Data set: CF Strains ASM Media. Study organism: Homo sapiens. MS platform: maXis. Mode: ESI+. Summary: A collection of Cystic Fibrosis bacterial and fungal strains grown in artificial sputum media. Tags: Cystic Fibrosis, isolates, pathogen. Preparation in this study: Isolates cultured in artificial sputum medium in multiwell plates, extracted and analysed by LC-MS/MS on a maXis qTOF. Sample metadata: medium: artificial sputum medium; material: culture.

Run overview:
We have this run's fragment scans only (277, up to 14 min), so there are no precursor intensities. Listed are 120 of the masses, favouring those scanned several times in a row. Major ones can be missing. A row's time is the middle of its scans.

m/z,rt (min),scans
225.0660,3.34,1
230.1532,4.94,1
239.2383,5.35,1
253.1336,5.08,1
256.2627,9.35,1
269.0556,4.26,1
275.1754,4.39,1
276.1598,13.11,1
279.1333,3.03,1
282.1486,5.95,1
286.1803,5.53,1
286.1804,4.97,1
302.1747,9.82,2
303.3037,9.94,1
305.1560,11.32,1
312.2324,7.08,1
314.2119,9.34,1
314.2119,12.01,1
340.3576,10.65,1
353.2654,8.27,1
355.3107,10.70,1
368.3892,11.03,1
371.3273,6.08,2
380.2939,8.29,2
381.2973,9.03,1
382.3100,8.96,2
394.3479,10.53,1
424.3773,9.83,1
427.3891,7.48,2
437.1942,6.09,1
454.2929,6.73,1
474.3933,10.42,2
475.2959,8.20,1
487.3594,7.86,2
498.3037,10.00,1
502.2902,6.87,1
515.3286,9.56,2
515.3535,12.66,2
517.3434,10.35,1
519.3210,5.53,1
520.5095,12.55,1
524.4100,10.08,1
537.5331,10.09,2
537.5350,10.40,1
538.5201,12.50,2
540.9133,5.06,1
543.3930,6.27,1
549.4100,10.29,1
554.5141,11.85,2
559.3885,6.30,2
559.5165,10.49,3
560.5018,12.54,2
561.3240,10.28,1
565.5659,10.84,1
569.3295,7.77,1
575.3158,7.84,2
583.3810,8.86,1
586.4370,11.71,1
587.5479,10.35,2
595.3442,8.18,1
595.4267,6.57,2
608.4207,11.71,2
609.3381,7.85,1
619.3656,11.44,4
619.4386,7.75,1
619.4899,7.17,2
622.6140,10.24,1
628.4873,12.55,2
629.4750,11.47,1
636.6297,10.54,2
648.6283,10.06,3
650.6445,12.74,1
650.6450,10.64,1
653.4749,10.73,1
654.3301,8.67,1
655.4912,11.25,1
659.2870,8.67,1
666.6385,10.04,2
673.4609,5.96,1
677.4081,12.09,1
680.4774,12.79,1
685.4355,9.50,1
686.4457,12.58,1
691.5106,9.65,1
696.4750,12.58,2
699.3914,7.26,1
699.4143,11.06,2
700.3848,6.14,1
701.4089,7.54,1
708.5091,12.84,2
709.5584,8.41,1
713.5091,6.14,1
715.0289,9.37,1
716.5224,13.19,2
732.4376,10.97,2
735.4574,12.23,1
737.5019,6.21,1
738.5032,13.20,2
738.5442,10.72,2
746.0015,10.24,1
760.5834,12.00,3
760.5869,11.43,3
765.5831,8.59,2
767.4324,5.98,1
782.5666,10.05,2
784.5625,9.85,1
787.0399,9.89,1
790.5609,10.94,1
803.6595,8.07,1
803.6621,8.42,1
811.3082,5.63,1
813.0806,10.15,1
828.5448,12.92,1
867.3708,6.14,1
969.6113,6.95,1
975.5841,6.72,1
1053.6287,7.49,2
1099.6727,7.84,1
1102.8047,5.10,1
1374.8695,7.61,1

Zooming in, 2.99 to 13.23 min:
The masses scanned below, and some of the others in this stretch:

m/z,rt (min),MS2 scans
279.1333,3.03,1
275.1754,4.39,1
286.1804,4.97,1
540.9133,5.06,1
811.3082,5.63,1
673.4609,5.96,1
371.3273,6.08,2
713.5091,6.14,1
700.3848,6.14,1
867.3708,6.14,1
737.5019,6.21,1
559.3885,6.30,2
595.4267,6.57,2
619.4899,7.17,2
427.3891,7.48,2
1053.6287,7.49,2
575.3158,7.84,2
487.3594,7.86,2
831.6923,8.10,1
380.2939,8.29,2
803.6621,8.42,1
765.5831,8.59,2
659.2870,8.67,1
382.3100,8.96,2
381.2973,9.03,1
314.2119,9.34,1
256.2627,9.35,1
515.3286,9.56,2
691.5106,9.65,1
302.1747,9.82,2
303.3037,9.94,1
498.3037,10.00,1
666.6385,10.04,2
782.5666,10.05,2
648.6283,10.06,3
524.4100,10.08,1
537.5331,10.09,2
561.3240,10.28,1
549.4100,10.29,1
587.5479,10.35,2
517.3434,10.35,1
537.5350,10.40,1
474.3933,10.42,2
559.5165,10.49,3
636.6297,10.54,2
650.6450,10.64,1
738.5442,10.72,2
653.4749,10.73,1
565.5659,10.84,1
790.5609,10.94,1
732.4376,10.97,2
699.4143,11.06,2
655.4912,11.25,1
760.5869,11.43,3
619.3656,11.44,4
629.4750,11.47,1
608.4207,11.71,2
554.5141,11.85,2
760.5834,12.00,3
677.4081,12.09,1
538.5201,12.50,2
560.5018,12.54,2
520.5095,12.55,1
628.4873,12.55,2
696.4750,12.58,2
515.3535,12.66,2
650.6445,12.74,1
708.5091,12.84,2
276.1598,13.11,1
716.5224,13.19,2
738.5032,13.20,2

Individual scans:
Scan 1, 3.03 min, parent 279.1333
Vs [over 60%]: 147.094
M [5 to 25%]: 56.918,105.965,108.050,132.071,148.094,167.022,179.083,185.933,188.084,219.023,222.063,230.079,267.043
Best ion formula, uncertain: C14H19N2O4+. Much of the strong signal is not assigned to this ion.

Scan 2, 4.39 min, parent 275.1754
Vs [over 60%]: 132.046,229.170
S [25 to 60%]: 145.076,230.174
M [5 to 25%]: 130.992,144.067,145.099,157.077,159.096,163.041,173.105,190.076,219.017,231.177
Likely formula C16H22N2O2 ([M+H]+, ion C16H23N2O2+).
Peak assignments:
132.046 = C8H6NO+
145.076 = C9H9N2+
157.077 = C10H9N2+
229.170 = C15H21N2+

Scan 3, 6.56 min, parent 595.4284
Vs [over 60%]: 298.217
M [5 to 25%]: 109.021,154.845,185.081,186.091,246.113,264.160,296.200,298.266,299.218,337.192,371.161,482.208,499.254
Best ion formula, uncertain: C40H55N2O2+. This scan alone may not settle the call.
Peak assignments:
186.091 = C12H12NO+
296.200 = C20H26NO+
298.217 = C20H28NO+
337.192 = C21H25N2O2+

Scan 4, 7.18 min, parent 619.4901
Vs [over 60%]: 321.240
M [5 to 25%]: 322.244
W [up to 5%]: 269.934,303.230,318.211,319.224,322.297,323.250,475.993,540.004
Best ion formula, uncertain: C36H68NaO6+.

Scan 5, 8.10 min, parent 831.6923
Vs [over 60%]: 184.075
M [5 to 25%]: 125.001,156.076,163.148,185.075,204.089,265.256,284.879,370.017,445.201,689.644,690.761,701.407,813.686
Best ion formula, uncertain: C47H96N2O7P+.
Peak assignments:
125.001 = C2H6O4P+
163.148 = C12H19+
813.686 = C47H94N2O6P+

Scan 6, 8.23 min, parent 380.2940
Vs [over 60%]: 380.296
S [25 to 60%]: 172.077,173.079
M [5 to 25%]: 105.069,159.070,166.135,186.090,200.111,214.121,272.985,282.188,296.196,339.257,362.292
Best ion formula, uncertain: C26H38NO+. This scan alone may not settle the call.

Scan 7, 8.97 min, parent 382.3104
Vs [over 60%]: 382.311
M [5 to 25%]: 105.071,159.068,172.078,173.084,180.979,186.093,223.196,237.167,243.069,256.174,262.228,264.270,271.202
Best ion formula, uncertain: C26H40NO+. This scan alone may not settle the call.

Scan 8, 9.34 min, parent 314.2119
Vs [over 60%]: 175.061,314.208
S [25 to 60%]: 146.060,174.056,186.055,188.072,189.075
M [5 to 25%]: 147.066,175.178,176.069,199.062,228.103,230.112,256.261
Candidate ion formulas, none certain: C20H28NO2+, score 0.76. The first would be C20H27NO2 as [M+H]+. Under C20H28NO2+: fragments: 228.103 C14H14NO2+, 188.072 C11H10NO2+, 186.055 C11H8NO2+, 174.056 C10H8NO2+, 146.060 C9H8NO+.

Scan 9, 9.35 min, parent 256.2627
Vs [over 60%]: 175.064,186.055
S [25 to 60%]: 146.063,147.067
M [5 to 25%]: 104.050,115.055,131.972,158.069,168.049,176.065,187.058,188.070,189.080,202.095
Unassigned.

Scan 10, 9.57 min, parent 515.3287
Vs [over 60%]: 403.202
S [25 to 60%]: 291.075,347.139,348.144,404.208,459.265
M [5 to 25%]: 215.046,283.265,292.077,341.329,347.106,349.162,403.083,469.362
Best ion formula, uncertain: C31H48O4P+. This scan alone may not settle the call.
Peak assignments:
215.046 = C9H12O4P+
347.139 = C19H24O4P+
403.202 = C23H32O4P+
459.265 = C27H40O4P+

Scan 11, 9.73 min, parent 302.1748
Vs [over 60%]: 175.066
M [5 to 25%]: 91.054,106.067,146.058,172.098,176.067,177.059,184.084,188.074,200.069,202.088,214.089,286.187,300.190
Likely formula C18H23NO3 ([M+H]+, ion C18H24NO3+). Much of the strong signal is not assigned to this ion.

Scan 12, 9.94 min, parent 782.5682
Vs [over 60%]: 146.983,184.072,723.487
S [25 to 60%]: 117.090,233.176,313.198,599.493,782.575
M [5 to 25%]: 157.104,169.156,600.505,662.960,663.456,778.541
Tentatively the lipid PC 36:4 (C44H80NO8P, [M+H]+).
Peak assignments:
117.090 = C6H13O2+
146.983 = C4H4O4P+
184.072 = C5H15NO4P+
233.176 = C12H25O4+
782.575 = precursor

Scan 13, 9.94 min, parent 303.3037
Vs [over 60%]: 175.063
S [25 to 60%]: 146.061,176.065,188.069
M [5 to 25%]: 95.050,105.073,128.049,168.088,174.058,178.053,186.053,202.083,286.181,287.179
Small ions: 95.050 C6H7O+.

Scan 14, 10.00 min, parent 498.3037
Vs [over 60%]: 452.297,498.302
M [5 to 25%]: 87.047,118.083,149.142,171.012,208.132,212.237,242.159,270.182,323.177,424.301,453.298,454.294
Losses from the precursor: CH2O2 to 452.297, C2H2O3 to 424.301.

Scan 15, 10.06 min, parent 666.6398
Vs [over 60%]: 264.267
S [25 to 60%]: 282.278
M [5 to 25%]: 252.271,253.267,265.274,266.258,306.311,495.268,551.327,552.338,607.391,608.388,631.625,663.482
Likely the lipid Cer 42:1;O3 (C42H83NO4, [M+H]+).
Peak assignments:
252.271 = C17H34N+
264.267 = C18H34N+
282.278 = C18H36NO+

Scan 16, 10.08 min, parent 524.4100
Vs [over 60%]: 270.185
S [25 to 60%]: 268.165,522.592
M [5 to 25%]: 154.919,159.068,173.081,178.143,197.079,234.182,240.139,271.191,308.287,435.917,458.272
Best ion formula, uncertain: C34H54NO3+. This scan alone may not settle the call.
Peak assignments:
178.143 = C8H20NO3+
240.139 = C16H18NO+
270.185 = C18H24NO+

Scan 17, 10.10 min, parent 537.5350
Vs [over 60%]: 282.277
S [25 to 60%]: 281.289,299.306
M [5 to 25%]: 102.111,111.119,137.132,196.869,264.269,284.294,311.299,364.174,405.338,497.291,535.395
Best ion formula, uncertain: C34H69N2O2+.
Peak assignments:
137.132 = C10H17+
264.269 = C18H34N+
282.277 = C18H36NO+
284.294 = C18H38NO+
299.306 = C18H39N2O+
Chance of each structure for C34H68N2O2 [M+H]+:
N-[2-(hexadecanoylamino)ethyl]hexadecanamide, CCCCCCCCCCCCCCCC(=O)NCCNC(=O)CCCCCCCCCCCCCCC (29%)
2-hexyl-N-[2-(2-hexyldecanoylamino)ethyl]decanamide, CCCCCCCCC(CCCCCC)C(=O)NCCNC(=O)C(CCCCCC)CCCCCCCC (3%)
none of these (68%)

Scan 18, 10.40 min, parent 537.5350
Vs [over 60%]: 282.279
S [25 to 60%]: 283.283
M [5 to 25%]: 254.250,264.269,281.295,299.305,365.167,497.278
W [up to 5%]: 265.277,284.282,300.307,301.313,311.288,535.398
Likely formula C34H68N2O2 ([M+H]+, ion C34H69N2O2+). This scan alone may not settle the call.
Peak assignments:
254.250 = C16H32NO+
264.269 = C18H34N+
281.295 = C18H37N2+
282.279 = C18H36NO+
299.305 = C18H39N2O+
Chance of each structure for C34H68N2O2 [M+H]+:
N-[2-(hexadecanoylamino)ethyl]hexadecanamide, CCCCCCCCCCCCCCCC(=O)NCCNC(=O)CCCCCCCCCCCCCCC (24%)
none of these (76%)

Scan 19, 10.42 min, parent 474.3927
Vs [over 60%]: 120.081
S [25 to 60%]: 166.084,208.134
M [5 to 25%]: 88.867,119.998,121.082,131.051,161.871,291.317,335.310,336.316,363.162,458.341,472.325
Likely formula C30H51NO3 ([M+H]+, ion C30H52NO3+). Much of the strong signal is not assigned to this ion.

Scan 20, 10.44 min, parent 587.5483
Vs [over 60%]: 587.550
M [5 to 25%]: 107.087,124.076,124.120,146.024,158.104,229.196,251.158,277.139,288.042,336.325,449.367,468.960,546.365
The ion is C36H72N2NaO2+. This ion alone may not settle the call.

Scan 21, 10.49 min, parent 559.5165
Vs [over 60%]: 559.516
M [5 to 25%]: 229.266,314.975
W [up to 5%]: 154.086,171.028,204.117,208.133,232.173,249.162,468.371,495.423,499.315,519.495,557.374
Best ion formula, uncertain: C34H68N2NaO2+. This ion alone may not settle the call.

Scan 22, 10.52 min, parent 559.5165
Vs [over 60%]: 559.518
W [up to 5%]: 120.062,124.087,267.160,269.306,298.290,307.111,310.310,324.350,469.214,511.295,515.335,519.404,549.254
Best ion formula, uncertain: C34H68N2NaO2+. This ion alone may not settle the call.

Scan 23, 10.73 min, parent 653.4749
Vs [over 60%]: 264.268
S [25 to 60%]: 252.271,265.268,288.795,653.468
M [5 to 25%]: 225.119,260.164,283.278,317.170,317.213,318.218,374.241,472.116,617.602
Not annotated.

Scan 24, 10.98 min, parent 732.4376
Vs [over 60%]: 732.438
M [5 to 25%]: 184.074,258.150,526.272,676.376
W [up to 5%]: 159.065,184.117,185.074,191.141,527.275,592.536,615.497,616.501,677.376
Losses from the precursor: C4H8 to 676.376.

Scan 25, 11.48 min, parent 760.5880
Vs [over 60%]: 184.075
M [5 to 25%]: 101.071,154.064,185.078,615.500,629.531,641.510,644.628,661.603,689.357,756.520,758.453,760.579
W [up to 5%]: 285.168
Likely the lipid PC 34:1 (C42H82NO8P, [M+H]+).
Peak assignments:
184.075 = C12H10NO+
285.168 = C15H25O5+
615.500 = C39H67O5+
760.579 = precursor

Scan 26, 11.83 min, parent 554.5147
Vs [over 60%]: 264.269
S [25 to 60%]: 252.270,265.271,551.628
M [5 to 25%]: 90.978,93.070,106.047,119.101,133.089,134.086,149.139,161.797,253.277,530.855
Likely the lipid Cer 34:1;O3 (C34H67NO4, [M+H]+).
Peak assignments:
93.070 = C7H9+
252.270 = C17H34N+
264.269 = C18H34N+

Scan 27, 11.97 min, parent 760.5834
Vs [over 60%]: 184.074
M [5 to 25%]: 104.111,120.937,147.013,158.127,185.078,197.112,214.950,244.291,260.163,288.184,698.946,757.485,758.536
Likely the lipid PC 34:1 (C42H82NO8P, [M+H]+).

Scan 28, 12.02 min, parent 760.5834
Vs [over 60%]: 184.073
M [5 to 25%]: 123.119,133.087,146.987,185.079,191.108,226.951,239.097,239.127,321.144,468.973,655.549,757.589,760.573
Likely the lipid PC 34:1 (C42H82NO8P, [M+H]+).
Peak assignments:
184.073 = C5H15NO4P+
191.108 = C12H15O2+
239.127 = C13H19O4+
321.144 = C14H26O6P+

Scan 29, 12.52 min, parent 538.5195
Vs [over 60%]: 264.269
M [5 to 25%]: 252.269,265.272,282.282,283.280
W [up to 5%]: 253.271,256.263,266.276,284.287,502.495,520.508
Lipid: Cer 18:1;O2/16:0 (C34H67NO3, [M+H]+).
Peak assignments:
252.269 = C17H34N+
264.269 = C18H34N+

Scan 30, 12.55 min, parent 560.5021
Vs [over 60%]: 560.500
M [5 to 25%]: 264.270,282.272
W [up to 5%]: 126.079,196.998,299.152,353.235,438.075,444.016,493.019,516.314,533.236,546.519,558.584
Elutes with scan 29, and together they fit one molecule, C34H67NO3, as [M+H]+ there and [M+Na]+ here. That would make the ion C34H67NNaO3+.

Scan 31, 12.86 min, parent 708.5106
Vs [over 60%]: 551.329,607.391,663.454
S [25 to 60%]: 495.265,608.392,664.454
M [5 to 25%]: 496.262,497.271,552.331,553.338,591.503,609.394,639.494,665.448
Losses from the precursor: C2H7N to 663.454. Candidate ion formulas, none certain: C37H76NO7P2+, score 0.17.

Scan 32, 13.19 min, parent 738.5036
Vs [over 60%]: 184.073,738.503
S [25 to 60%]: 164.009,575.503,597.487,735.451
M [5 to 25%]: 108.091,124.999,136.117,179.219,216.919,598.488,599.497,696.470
Best ion formula, uncertain: C39H74NNaO8P+.

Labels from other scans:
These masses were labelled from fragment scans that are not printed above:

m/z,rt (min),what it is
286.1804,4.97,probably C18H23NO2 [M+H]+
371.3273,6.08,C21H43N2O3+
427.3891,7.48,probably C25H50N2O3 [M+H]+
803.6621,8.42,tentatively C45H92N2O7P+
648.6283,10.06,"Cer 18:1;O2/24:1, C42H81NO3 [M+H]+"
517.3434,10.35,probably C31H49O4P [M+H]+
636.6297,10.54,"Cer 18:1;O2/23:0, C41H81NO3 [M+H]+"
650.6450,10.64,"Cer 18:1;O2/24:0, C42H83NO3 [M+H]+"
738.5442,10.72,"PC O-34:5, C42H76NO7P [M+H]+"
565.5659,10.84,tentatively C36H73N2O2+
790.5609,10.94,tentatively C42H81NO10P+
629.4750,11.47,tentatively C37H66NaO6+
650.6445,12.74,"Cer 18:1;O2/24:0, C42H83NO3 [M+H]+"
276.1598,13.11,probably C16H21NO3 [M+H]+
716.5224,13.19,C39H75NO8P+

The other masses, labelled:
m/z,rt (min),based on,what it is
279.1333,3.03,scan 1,tentatively C14H19N2O4+ (the spectrum may be mixed)
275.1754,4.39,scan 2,probably C16H22N2O2 [M+H]+
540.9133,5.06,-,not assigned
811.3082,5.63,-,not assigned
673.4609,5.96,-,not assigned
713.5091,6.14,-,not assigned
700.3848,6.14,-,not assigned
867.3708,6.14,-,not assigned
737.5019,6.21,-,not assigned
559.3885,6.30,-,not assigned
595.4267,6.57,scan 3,tentatively C40H55N2O2+
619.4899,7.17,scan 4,tentatively C36H68NaO6+
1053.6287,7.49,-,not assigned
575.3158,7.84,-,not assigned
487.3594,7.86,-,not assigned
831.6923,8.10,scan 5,tentatively C47H96N2O7P+
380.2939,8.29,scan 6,tentatively C26H38NO+
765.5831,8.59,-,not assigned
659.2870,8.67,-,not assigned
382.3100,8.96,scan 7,tentatively C26H40NO+
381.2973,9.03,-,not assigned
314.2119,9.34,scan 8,not assigned
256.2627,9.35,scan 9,not assigned
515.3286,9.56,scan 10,tentatively C31H48O4P+
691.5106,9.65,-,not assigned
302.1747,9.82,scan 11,probably C18H23NO3 [M+H]+ (the spectrum may be mixed)
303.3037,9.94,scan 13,not assigned
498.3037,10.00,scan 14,not assigned
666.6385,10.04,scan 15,"likely Cer 42:1;O3, C42H83NO4 [M+H]+"
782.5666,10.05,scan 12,"tentatively PC 36:4, C44H80NO8P [M+H]+"
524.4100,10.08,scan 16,tentatively C34H54NO3+
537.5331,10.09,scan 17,tentatively C34H69N2O2+
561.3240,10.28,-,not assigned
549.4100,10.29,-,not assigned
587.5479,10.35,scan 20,probably C36H72N2NaO2+
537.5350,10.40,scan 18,probably C34H68N2O2 [M+H]+
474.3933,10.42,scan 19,probably C30H51NO3 [M+H]+ (the spectrum may be mixed)
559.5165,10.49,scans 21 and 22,tentatively C34H68N2NaO2+
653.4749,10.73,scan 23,not assigned
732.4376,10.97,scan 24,not assigned
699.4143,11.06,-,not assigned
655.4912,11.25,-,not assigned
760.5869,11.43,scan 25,"likely PC 34:1, C42H82NO8P [M+H]+"
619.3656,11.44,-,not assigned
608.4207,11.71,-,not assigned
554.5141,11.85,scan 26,"likely Cer 34:1;O3, C34H67NO4 [M+H]+"
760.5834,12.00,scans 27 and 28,"likely PC 34:1, C42H82NO8P [M+H]+"
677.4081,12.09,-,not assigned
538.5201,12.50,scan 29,"Cer 18:1;O2/16:0, C34H67NO3 [M+H]+"
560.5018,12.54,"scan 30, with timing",probably [M+Na]+ of the molecule that gives 538.5201 (Cer 18:1;O2/16:0)
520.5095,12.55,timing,probably [M+H-H2O]+ of the molecule that gives 538.5201 (Cer 18:1;O2/16:0)
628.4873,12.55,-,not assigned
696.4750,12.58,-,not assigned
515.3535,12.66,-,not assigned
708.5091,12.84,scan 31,not assigned
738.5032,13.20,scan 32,tentatively C39H74NNaO8P+

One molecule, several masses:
- At 12.50 min, 3 masses probably come from one molecule, Cer 18:1;O2/16:0 (C34H67NO3): 538.5201 [M+H]+, 560.5018 [M+Na]+ and 520.5095 [M+H-H2O]+.